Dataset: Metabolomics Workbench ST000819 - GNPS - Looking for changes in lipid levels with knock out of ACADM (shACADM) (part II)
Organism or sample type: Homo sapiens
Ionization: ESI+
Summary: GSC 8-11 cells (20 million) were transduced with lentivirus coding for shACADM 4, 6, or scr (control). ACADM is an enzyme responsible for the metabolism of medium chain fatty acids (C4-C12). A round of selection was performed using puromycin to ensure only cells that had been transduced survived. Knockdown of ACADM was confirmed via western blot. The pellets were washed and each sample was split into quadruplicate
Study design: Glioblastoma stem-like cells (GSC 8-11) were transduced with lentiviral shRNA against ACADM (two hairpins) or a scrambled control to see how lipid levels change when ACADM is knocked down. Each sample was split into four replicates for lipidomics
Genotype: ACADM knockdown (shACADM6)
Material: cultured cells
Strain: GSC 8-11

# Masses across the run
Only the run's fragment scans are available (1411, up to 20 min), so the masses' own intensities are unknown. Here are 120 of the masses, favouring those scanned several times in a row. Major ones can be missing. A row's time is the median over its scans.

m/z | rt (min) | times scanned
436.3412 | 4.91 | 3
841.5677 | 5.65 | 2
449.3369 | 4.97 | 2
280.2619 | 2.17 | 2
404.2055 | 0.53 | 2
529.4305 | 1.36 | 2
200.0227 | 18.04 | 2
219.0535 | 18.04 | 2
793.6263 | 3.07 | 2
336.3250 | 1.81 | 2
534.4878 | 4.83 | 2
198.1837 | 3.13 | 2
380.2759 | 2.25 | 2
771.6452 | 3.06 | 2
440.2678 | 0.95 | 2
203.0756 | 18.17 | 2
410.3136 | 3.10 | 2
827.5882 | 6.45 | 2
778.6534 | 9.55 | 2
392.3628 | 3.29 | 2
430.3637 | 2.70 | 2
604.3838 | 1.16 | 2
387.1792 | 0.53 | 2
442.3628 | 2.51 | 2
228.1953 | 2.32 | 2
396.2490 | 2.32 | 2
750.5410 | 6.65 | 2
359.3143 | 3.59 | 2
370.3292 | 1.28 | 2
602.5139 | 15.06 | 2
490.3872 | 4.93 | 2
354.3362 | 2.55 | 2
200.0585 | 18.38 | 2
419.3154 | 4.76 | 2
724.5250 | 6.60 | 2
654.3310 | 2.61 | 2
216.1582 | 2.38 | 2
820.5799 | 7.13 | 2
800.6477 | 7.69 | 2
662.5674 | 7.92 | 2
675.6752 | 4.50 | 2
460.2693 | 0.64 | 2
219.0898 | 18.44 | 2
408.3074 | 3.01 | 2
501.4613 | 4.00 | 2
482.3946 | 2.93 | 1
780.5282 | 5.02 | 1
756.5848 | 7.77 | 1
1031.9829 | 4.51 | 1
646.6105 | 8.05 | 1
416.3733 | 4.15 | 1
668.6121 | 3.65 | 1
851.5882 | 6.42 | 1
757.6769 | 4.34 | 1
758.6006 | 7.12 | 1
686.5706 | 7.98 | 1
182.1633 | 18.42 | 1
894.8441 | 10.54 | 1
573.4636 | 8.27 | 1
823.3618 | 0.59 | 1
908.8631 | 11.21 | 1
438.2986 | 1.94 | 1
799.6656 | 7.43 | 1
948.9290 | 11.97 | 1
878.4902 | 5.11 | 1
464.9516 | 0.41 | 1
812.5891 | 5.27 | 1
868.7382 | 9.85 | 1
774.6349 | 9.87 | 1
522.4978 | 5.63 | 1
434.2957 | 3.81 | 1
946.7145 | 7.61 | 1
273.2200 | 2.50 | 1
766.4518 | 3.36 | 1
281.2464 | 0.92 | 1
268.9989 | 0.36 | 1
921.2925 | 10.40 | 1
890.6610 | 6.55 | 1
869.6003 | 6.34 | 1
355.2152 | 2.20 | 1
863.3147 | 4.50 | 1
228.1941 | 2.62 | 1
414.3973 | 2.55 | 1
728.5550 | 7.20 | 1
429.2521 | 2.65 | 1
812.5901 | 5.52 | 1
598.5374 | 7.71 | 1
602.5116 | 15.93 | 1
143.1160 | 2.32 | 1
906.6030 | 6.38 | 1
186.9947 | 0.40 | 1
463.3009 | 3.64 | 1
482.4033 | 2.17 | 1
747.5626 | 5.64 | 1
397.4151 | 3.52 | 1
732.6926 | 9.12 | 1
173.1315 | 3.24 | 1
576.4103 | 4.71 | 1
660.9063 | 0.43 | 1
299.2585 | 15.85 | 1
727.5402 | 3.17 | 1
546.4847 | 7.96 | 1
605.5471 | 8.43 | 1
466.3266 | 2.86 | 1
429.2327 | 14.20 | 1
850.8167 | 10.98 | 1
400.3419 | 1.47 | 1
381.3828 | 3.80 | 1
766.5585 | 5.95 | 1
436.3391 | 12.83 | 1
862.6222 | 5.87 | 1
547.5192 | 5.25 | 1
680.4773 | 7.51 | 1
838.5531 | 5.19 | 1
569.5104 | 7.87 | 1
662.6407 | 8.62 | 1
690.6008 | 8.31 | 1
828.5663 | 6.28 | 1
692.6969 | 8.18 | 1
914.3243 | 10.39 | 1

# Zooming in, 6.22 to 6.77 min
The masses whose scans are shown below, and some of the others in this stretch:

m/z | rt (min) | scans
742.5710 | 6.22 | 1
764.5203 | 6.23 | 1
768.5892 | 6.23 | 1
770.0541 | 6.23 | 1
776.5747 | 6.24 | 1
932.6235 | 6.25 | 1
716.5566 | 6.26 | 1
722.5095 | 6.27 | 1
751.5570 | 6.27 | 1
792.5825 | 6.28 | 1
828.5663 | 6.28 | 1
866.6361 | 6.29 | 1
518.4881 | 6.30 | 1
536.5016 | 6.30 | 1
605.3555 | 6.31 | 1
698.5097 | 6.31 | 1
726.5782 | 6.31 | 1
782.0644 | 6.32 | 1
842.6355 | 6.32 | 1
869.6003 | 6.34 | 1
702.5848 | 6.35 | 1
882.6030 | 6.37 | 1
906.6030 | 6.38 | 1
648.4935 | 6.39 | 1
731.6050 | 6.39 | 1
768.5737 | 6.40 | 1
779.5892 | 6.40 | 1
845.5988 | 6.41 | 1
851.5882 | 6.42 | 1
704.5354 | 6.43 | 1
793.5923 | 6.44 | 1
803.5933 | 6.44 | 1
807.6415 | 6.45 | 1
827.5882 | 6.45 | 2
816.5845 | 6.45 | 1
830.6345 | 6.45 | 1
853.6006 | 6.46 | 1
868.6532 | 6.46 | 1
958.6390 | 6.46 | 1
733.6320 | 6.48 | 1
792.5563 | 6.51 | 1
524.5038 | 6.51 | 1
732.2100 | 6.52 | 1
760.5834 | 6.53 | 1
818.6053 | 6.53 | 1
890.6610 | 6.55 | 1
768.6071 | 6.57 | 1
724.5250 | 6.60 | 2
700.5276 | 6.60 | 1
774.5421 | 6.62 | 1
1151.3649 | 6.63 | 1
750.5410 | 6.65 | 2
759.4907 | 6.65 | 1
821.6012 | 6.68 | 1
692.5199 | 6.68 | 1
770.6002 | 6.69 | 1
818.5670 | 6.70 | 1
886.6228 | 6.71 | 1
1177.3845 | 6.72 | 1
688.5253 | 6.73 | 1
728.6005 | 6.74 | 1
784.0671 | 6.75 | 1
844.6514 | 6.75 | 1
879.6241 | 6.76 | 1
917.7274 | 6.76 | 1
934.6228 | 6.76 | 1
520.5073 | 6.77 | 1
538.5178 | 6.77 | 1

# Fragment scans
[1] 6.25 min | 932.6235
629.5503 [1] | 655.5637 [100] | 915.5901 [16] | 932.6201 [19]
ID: Ion C49H91NO13P+, likely [M+NH4]+ of C49H87O13P; structure open. A better scan would help confirm this. (p = 0.74).
Peak formulas, by exact mass: 655.5637 C43H75O4+; 915.5901 C49H88O13P+; 932.6201 C49H91NO13P+ precursor

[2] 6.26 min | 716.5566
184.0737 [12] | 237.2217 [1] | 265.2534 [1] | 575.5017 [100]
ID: Best ion formula, uncertain: C40H79NO7P+. (p = 0.74).
Peak formulas, by exact mass: 184.0737 C5H15NO4P+; 575.5017 C37H67O4+

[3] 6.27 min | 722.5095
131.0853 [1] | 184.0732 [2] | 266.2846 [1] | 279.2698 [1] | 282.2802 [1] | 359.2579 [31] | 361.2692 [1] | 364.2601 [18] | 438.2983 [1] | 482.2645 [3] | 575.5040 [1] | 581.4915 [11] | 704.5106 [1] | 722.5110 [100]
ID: The ion is C41H73NO7P+. (p = 1.00). Class: Glycerophospholipids.
Peak formulas, by exact mass: 184.0732 C5H15NO4P+; 279.2698 C19H35O+; 359.2579 C23H35O3+; 364.2601 C18H39NO4P+; 482.2645 C25H41NO6P+; 581.4915 C39H65O3+; 722.5110 C41H73NO7P+ precursor

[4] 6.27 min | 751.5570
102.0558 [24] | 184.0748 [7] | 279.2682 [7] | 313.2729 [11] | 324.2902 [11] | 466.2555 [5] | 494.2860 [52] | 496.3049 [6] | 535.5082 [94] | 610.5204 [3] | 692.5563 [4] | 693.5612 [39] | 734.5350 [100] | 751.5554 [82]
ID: Best ion formula, uncertain: C39H80N2O9P+. (p = 0.54).
Peak formulas, by exact mass: 102.0558 C4H8NO2+; 184.0748 C12H10NO+; 279.2682 C19H35O+; 313.2729 C19H37O3+; 324.2902 C20H38NO2+; 466.2555 C21H41NO8P+; 494.2860 C23H45NO8P+; 496.3049 C23H47NO8P+; 734.5350 C39H77NO9P+; 751.5554 C39H80N2O9P+ precursor

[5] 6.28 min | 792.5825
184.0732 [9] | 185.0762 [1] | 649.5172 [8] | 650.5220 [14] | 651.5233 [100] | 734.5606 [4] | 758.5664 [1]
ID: Best ion formula, uncertain: C46H83NO7P+. A better scan would help confirm this. (p = 0.66).
Peak formulas, by exact mass: 184.0732 C5H15NO4P+

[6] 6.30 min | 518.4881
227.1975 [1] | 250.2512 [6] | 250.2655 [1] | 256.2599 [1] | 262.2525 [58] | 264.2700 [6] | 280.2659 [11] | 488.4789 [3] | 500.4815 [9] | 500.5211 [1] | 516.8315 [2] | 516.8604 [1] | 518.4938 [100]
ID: Ion C34H64NO2+, likely [M+H-H2O]+ of C34H65NO3; structure open. (p = 0.95).
Peak formulas, by exact mass: 250.2512 C17H32N+; 262.2525 C18H32N+; 264.2700 C18H34N+; 488.4789 C33H62NO+; 500.4815 C34H62NO+; 518.4938 C34H64NO2+ precursor

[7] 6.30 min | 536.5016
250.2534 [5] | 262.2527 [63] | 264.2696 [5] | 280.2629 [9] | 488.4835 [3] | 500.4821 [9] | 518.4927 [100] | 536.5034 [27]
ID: Appears at about the same time as scan 6, and the two masses fit one molecule, C34H65NO3, as [M+H-H2O]+ there and [M+H]+ here. That would make the ion C34H66NO3+.
Peak formulas, by exact mass: 250.2534 C17H32N+; 262.2527 C18H32N+; 264.2696 C18H34N+; 280.2629 C18H34NO+; 500.4821 C34H62NO+; 518.4927 C34H64NO2+; 536.5034 C34H66NO3+ precursor

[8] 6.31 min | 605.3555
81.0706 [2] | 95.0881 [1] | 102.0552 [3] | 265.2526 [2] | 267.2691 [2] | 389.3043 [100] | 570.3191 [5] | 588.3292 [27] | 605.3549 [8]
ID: Formula candidates: C36H49N2O6+ 0.29; C31H49N4O8+ 0.12; C34H50N2NaO6+ 0.11. Mass differences fit NH3 to 588.3292.

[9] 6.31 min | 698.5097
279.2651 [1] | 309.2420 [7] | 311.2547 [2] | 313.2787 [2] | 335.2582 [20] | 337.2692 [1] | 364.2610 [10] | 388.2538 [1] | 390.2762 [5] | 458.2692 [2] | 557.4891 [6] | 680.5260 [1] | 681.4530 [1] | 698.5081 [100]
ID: Ion C39H73NO7P+, likely [M+H]+ of C39H72NO7P; structure open. (p = 0.93). Class: Glycerophospholipids.
Peak formulas, by exact mass: 309.2420 C19H33O3+; 335.2582 C21H35O3+; 390.2762 C20H41NO4P+; 458.2692 C23H41NO6P+; 557.4891 C37H65O3+; 698.5081 C39H73NO7P+ precursor

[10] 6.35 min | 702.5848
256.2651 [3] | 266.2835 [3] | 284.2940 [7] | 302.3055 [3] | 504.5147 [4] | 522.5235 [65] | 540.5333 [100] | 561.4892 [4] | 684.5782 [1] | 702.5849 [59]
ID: [M+H]+ of C40H79NO8. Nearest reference: HexCer 34:0;O2; the fit is partial. Only the total of carbons and double bonds is known. Belongs to hexosylceramide.
Peak formulas, by exact mass: 266.2835 C18H36N+; 284.2940 C18H38NO+; 504.5147 C34H66NO+; 522.5235 C34H68NO2+; 540.5333 C34H70NO3+; 702.5849 C40H80NO8+ precursor

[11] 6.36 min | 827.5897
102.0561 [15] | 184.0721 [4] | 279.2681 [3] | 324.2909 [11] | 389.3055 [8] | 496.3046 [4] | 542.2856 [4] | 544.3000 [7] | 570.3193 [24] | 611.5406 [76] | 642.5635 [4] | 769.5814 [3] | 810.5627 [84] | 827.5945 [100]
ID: Best ion formula, uncertain: C45H84N2O9P+. (p = 0.59).
Peak formulas, by exact mass: 184.0721 C5H15NO4P+; 324.2909 C20H38NO2+; 496.3046 C23H47NO8P+; 542.2856 C27H45NO8P+; 544.3000 C27H47NO8P+; 570.3193 C29H49NO8P+; 642.5635 C38H76NO6+; 810.5627 C45H81NO9P+; 827.5945 C45H84N2O9P+ precursor

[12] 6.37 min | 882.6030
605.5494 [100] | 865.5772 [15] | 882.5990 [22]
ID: Ion C45H89NO13P+, likely [M+NH4]+ of C45H85O13P; structure open. (p = 1.00). Class: Glycerophospholipids.
Peak formulas, by exact mass: 605.5494 C39H73O4+; 865.5772 C45H86O13P+; 882.5990 C45H89NO13P+ precursor

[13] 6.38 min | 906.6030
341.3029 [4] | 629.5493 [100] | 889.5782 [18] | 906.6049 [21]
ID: Tentatively the lipid PI 38:3 (C47H85O13P, [M+NH4]+). (p = 0.50).
Peak formulas, by exact mass: 629.5493 C41H73O4+; 889.5782 C47H86O13P+; 906.6049 C47H89NO13P+ precursor

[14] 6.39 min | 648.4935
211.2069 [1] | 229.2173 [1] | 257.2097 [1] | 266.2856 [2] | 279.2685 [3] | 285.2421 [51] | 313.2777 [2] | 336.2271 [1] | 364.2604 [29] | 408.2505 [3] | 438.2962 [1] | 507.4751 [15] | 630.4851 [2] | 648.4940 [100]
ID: Ion C35H71NO7P+, likely [M+H]+ of C35H70NO7P; structure open. (p = 0.99). Class: Glycerophospholipids.
Peak formulas, by exact mass: 279.2685 C19H35O+; 285.2421 C17H33O3+; 364.2604 C18H39NO4P+; 408.2505 C19H39NO6P+; 507.4751 C33H63O3+; 648.4940 C35H71NO7P+ precursor

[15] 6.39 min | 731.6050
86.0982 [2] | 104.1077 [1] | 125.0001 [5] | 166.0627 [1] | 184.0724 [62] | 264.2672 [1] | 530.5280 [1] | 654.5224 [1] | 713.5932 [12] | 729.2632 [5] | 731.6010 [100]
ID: [M+H]+ of SM 36:1;O2, C41H83N2O6P (rule-based lipid annotation). Sum composition; the individual chains are not resolved.
Peak formulas, by exact mass: 125.0001 C2H6O4P+; 184.0724 C5H15NO4P+; 713.5932 C41H82N2O5P+; 731.6010 C41H84N2O6P+ precursor

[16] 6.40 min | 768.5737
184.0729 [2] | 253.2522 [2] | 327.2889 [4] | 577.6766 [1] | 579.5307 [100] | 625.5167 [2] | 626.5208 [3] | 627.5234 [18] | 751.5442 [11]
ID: Lipid: PG 34:0 (C40H79O10P, [M+NH4]+). Only the total of carbons and double bonds is known.
Peak formulas, by exact mass: 327.2889 C20H39O3+; 579.5307 C37H71O4+; 627.5234 C37H71O7+; 751.5442 C40H80O10P+

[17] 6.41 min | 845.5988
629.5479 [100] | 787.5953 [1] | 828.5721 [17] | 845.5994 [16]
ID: Likely the lipid PS 39:3 (C45H82NO10P, [M+NH4]+). (p = 0.71).
Peak formulas, by exact mass: 828.5721 C45H83NO10P+; 845.5994 C45H86N2O10P+ precursor

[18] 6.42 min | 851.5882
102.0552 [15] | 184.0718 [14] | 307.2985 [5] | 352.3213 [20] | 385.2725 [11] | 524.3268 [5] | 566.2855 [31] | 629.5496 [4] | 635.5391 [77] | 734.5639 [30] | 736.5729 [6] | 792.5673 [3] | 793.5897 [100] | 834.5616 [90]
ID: Mass differences fit NH3 to 834.5616. By mass alone: 102.0552 C4H8NO2+.

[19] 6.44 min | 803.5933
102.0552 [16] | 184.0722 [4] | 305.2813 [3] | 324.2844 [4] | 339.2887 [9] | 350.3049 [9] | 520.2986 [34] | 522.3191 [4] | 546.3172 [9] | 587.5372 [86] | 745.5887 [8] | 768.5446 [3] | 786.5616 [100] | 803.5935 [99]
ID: Best ion formula, uncertain: C48H84O7P+. This ion alone may not settle the call.

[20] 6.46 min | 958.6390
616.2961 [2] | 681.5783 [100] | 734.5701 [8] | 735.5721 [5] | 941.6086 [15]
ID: Fragments are those of a phosphatidylinositol. Mass fits PI 42:5, C51H89O13P, as [M+NH4]+. Only the total of carbons and double bonds is known.
Peak formulas, by exact mass: 734.5701 C40H81NO8P+; 941.6086 C51H90O13P+

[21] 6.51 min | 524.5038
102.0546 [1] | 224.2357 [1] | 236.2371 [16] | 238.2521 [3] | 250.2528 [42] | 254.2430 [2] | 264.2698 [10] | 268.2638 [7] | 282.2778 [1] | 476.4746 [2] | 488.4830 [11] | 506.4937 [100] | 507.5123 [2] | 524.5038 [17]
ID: Tentatively the lipid Cer 33:1;O2 (C33H65NO3, [M+H]+). (p = 0.52).
Peak formulas, by exact mass: 236.2371 C16H30N+; 250.2528 C17H32N+; 264.2698 C18H34N+; 268.2638 C17H34NO+; 488.4830 C33H62NO+; 506.4937 C33H64NO2+; 524.5038 C33H66NO3+ precursor

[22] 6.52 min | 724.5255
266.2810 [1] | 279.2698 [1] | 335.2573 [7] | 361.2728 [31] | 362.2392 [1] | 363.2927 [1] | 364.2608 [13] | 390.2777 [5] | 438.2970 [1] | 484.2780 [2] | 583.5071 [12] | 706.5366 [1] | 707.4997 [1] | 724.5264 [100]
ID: Tentatively the lipid PE O-36:5 (C41H74NO7P, [M+H]+). (p = 0.57).
Peak formulas, by exact mass: 335.2573 C21H35O3+; 361.2728 C23H37O3+; 484.2780 C25H43NO6P+; 583.5071 C39H67O3+; 724.5264 C41H75NO7P+ precursor

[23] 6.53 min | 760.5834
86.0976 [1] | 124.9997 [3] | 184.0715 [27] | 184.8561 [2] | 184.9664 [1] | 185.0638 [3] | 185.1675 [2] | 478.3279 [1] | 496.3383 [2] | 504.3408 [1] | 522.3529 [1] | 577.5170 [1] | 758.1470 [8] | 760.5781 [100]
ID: Lipid: PC 34:1 (C42H82NO8P, [M+H]+). Only the total of carbons and double bonds is known.
Peak formulas, by exact mass: 124.9997 C2H6O4P+; 496.3383 C24H51NO7P+; 760.5781 C42H83NO8P+ precursor

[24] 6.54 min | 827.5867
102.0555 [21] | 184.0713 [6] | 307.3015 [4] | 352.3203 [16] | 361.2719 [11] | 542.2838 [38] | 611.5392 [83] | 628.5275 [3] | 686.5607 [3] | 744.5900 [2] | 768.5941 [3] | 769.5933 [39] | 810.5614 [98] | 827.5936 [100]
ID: Mass differences fit NH3 to 810.5614. By mass alone: 102.0555 C4H8NO2+.

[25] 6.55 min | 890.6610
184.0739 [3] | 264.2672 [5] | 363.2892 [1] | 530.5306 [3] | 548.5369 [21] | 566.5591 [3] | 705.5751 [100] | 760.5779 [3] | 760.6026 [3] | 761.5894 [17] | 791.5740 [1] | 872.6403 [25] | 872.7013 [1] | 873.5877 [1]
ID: Tentatively the lipid Hex2Cer 36:1;O2 (C48H91NO13, [M+H]+). (p = 0.66).
Peak formulas, by exact mass: 264.2672 C18H34N+; 548.5369 C36H70NO2+; 761.5894 C46H81O8+; 872.6403 C48H90NO12+

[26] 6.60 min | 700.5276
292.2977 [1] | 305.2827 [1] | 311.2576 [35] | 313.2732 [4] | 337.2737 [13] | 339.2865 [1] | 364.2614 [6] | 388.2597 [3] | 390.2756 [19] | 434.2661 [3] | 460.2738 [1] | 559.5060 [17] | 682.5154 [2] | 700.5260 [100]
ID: Ion C39H75NO7P+, likely [M+H]+ of C39H74NO7P; structure open. (p = 0.99). Class: Glycerophospholipids.
Peak formulas, by exact mass: 311.2576 C19H35O3+; 313.2732 C19H37O3+; 337.2737 C21H37O3+; 388.2597 C20H39NO4P+; 390.2756 C20H41NO4P+; 434.2661 C21H41NO6P+; 559.5060 C37H67O3+; 682.5154 C39H73NO6P+; 700.5260 C39H75NO7P+ precursor

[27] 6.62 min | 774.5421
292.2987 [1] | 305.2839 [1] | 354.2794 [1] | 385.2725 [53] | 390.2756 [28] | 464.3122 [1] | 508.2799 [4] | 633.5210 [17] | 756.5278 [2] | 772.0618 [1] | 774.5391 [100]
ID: Ion C45H77NO7P+, likely [M+H]+ of C45H76NO7P; structure open. (p = 1.00). Class: Glycerophospholipids.
Peak formulas, by exact mass: 508.2799 C27H43NO6P+; 774.5391 C45H77NO7P+ precursor

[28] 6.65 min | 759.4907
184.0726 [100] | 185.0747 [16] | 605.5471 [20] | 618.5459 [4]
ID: Likely the lipid PS 33:4 (C39H68NO10P, [M+NH4]+). (p = 0.76).
Peak formulas, by exact mass: 184.0726 C5H15NO4P+

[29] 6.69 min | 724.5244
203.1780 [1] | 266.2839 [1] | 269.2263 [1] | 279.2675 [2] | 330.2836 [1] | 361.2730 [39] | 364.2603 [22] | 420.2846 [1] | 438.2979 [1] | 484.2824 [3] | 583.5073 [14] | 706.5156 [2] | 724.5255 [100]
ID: Tentatively the lipid PE O-36:5 (C41H74NO7P, [M+H]+). (p = 0.59).
Peak formulas, by exact mass: 279.2675 C19H35O+; 361.2730 C23H37O3+; 484.2824 C25H43NO6P+; 583.5073 C39H67O3+; 706.5156 C41H73NO6P+; 724.5255 C41H75NO7P+ precursor

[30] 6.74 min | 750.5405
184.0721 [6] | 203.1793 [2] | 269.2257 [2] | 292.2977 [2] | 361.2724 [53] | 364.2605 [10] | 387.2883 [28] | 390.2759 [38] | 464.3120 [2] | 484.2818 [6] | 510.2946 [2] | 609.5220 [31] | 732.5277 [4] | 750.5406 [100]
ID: The ion is C43H77NO7P+. (p = 0.99). Class: Glycerophospholipids.
Peak formulas, by exact mass: 184.0721 C5H15NO4P+; 203.1793 C15H23+; 269.2257 C20H29+; 361.2724 C23H37O3+; 387.2883 C25H39O3+; 484.2818 C25H43NO6P+; 732.5277 C43H75NO6P+; 750.5406 C43H77NO7P+ precursor

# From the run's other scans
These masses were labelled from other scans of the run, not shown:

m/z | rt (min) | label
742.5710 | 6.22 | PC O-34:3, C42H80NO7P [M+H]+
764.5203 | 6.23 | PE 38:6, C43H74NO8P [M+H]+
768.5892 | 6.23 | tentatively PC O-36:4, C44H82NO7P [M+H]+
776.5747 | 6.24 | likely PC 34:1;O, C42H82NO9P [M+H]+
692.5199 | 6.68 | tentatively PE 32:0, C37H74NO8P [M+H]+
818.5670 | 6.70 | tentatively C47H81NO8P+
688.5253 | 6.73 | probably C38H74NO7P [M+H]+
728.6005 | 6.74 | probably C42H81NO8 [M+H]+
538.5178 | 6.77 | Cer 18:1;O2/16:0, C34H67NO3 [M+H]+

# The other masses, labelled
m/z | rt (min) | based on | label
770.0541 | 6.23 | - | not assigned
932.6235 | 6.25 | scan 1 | probably C49H87O13P [M+NH4]+
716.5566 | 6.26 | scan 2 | tentatively C40H79NO7P+
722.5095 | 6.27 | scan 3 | C41H73NO7P+
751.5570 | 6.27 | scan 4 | tentatively C39H80N2O9P+
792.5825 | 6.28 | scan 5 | tentatively C46H83NO7P+
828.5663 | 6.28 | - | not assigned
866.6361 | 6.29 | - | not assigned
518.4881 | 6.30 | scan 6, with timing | probably [M+H-H2O]+ of the molecule that gives 536.5016 (C34H65NO3)
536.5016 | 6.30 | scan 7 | probably C34H65NO3 [M+H]+
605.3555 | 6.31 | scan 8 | not assigned
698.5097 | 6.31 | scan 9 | probably C39H72NO7P [M+H]+
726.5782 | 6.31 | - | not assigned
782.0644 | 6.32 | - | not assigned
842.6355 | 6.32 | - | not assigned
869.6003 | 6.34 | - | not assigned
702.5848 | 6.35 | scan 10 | tentatively HexCer 34:0;O2 or an isomer, C40H79NO8 [M+H]+
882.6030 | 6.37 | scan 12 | probably C45H85O13P [M+NH4]+
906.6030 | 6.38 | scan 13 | tentatively PI 38:3, C47H85O13P [M+NH4]+
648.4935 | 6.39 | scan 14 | probably C35H70NO7P [M+H]+
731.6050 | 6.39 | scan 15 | SM 36:1;O2, C41H83N2O6P [M+H]+
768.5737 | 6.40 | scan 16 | PG 34:0 or its isomer BMP, C40H79O10P [M+NH4]+
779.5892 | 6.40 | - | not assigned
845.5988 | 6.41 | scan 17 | likely PS 39:3, C45H82NO10P [M+NH4]+
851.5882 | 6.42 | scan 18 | not assigned
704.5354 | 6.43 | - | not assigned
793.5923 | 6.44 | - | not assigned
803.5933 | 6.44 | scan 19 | tentatively C48H84O7P+
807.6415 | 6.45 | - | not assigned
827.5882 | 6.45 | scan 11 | tentatively C45H84N2O9P+
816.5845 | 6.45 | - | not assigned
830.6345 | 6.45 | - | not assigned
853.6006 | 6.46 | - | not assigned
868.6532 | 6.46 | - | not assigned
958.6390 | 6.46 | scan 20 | PI 42:5, C51H89O13P [M+NH4]+
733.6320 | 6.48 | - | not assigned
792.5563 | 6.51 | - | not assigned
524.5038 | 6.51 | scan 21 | tentatively Cer 33:1;O2, C33H65NO3 [M+H]+
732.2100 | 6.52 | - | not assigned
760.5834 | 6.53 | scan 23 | PC 34:1, C42H82NO8P [M+H]+
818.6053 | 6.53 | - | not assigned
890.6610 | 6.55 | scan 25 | tentatively Hex2Cer 36:1;O2, C48H91NO13 [M+H]+
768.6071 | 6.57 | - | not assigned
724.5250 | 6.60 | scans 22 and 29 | tentatively PE O-36:5, C41H74NO7P [M+H]+
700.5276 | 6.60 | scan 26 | probably C39H74NO7P [M+H]+
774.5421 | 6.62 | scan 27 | probably C45H76NO7P [M+H]+
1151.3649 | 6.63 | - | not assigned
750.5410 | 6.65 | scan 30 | C43H77NO7P+
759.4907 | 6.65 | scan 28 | likely PS 33:4, C39H68NO10P [M+NH4]+
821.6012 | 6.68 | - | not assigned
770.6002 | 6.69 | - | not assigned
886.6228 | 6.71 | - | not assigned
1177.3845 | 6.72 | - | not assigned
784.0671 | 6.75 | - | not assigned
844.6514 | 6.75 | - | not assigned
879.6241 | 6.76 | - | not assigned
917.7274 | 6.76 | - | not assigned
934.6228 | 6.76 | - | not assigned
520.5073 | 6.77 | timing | probably [M+H-H2O]+ of the molecule that gives 538.5178 (Cer 18:1;O2/16:0)

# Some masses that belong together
- At 6.30 min, 2 masses probably come from one molecule, C34H65NO3: 536.5016 [M+H]+ and 518.4881 [M+H-H2O]+.
- At 6.77 min, 2 masses probably come from one molecule, Cer 18:1;O2/16:0 (C34H67NO3): 538.5178 [M+H]+ and 520.5073 [M+H-H2O]+.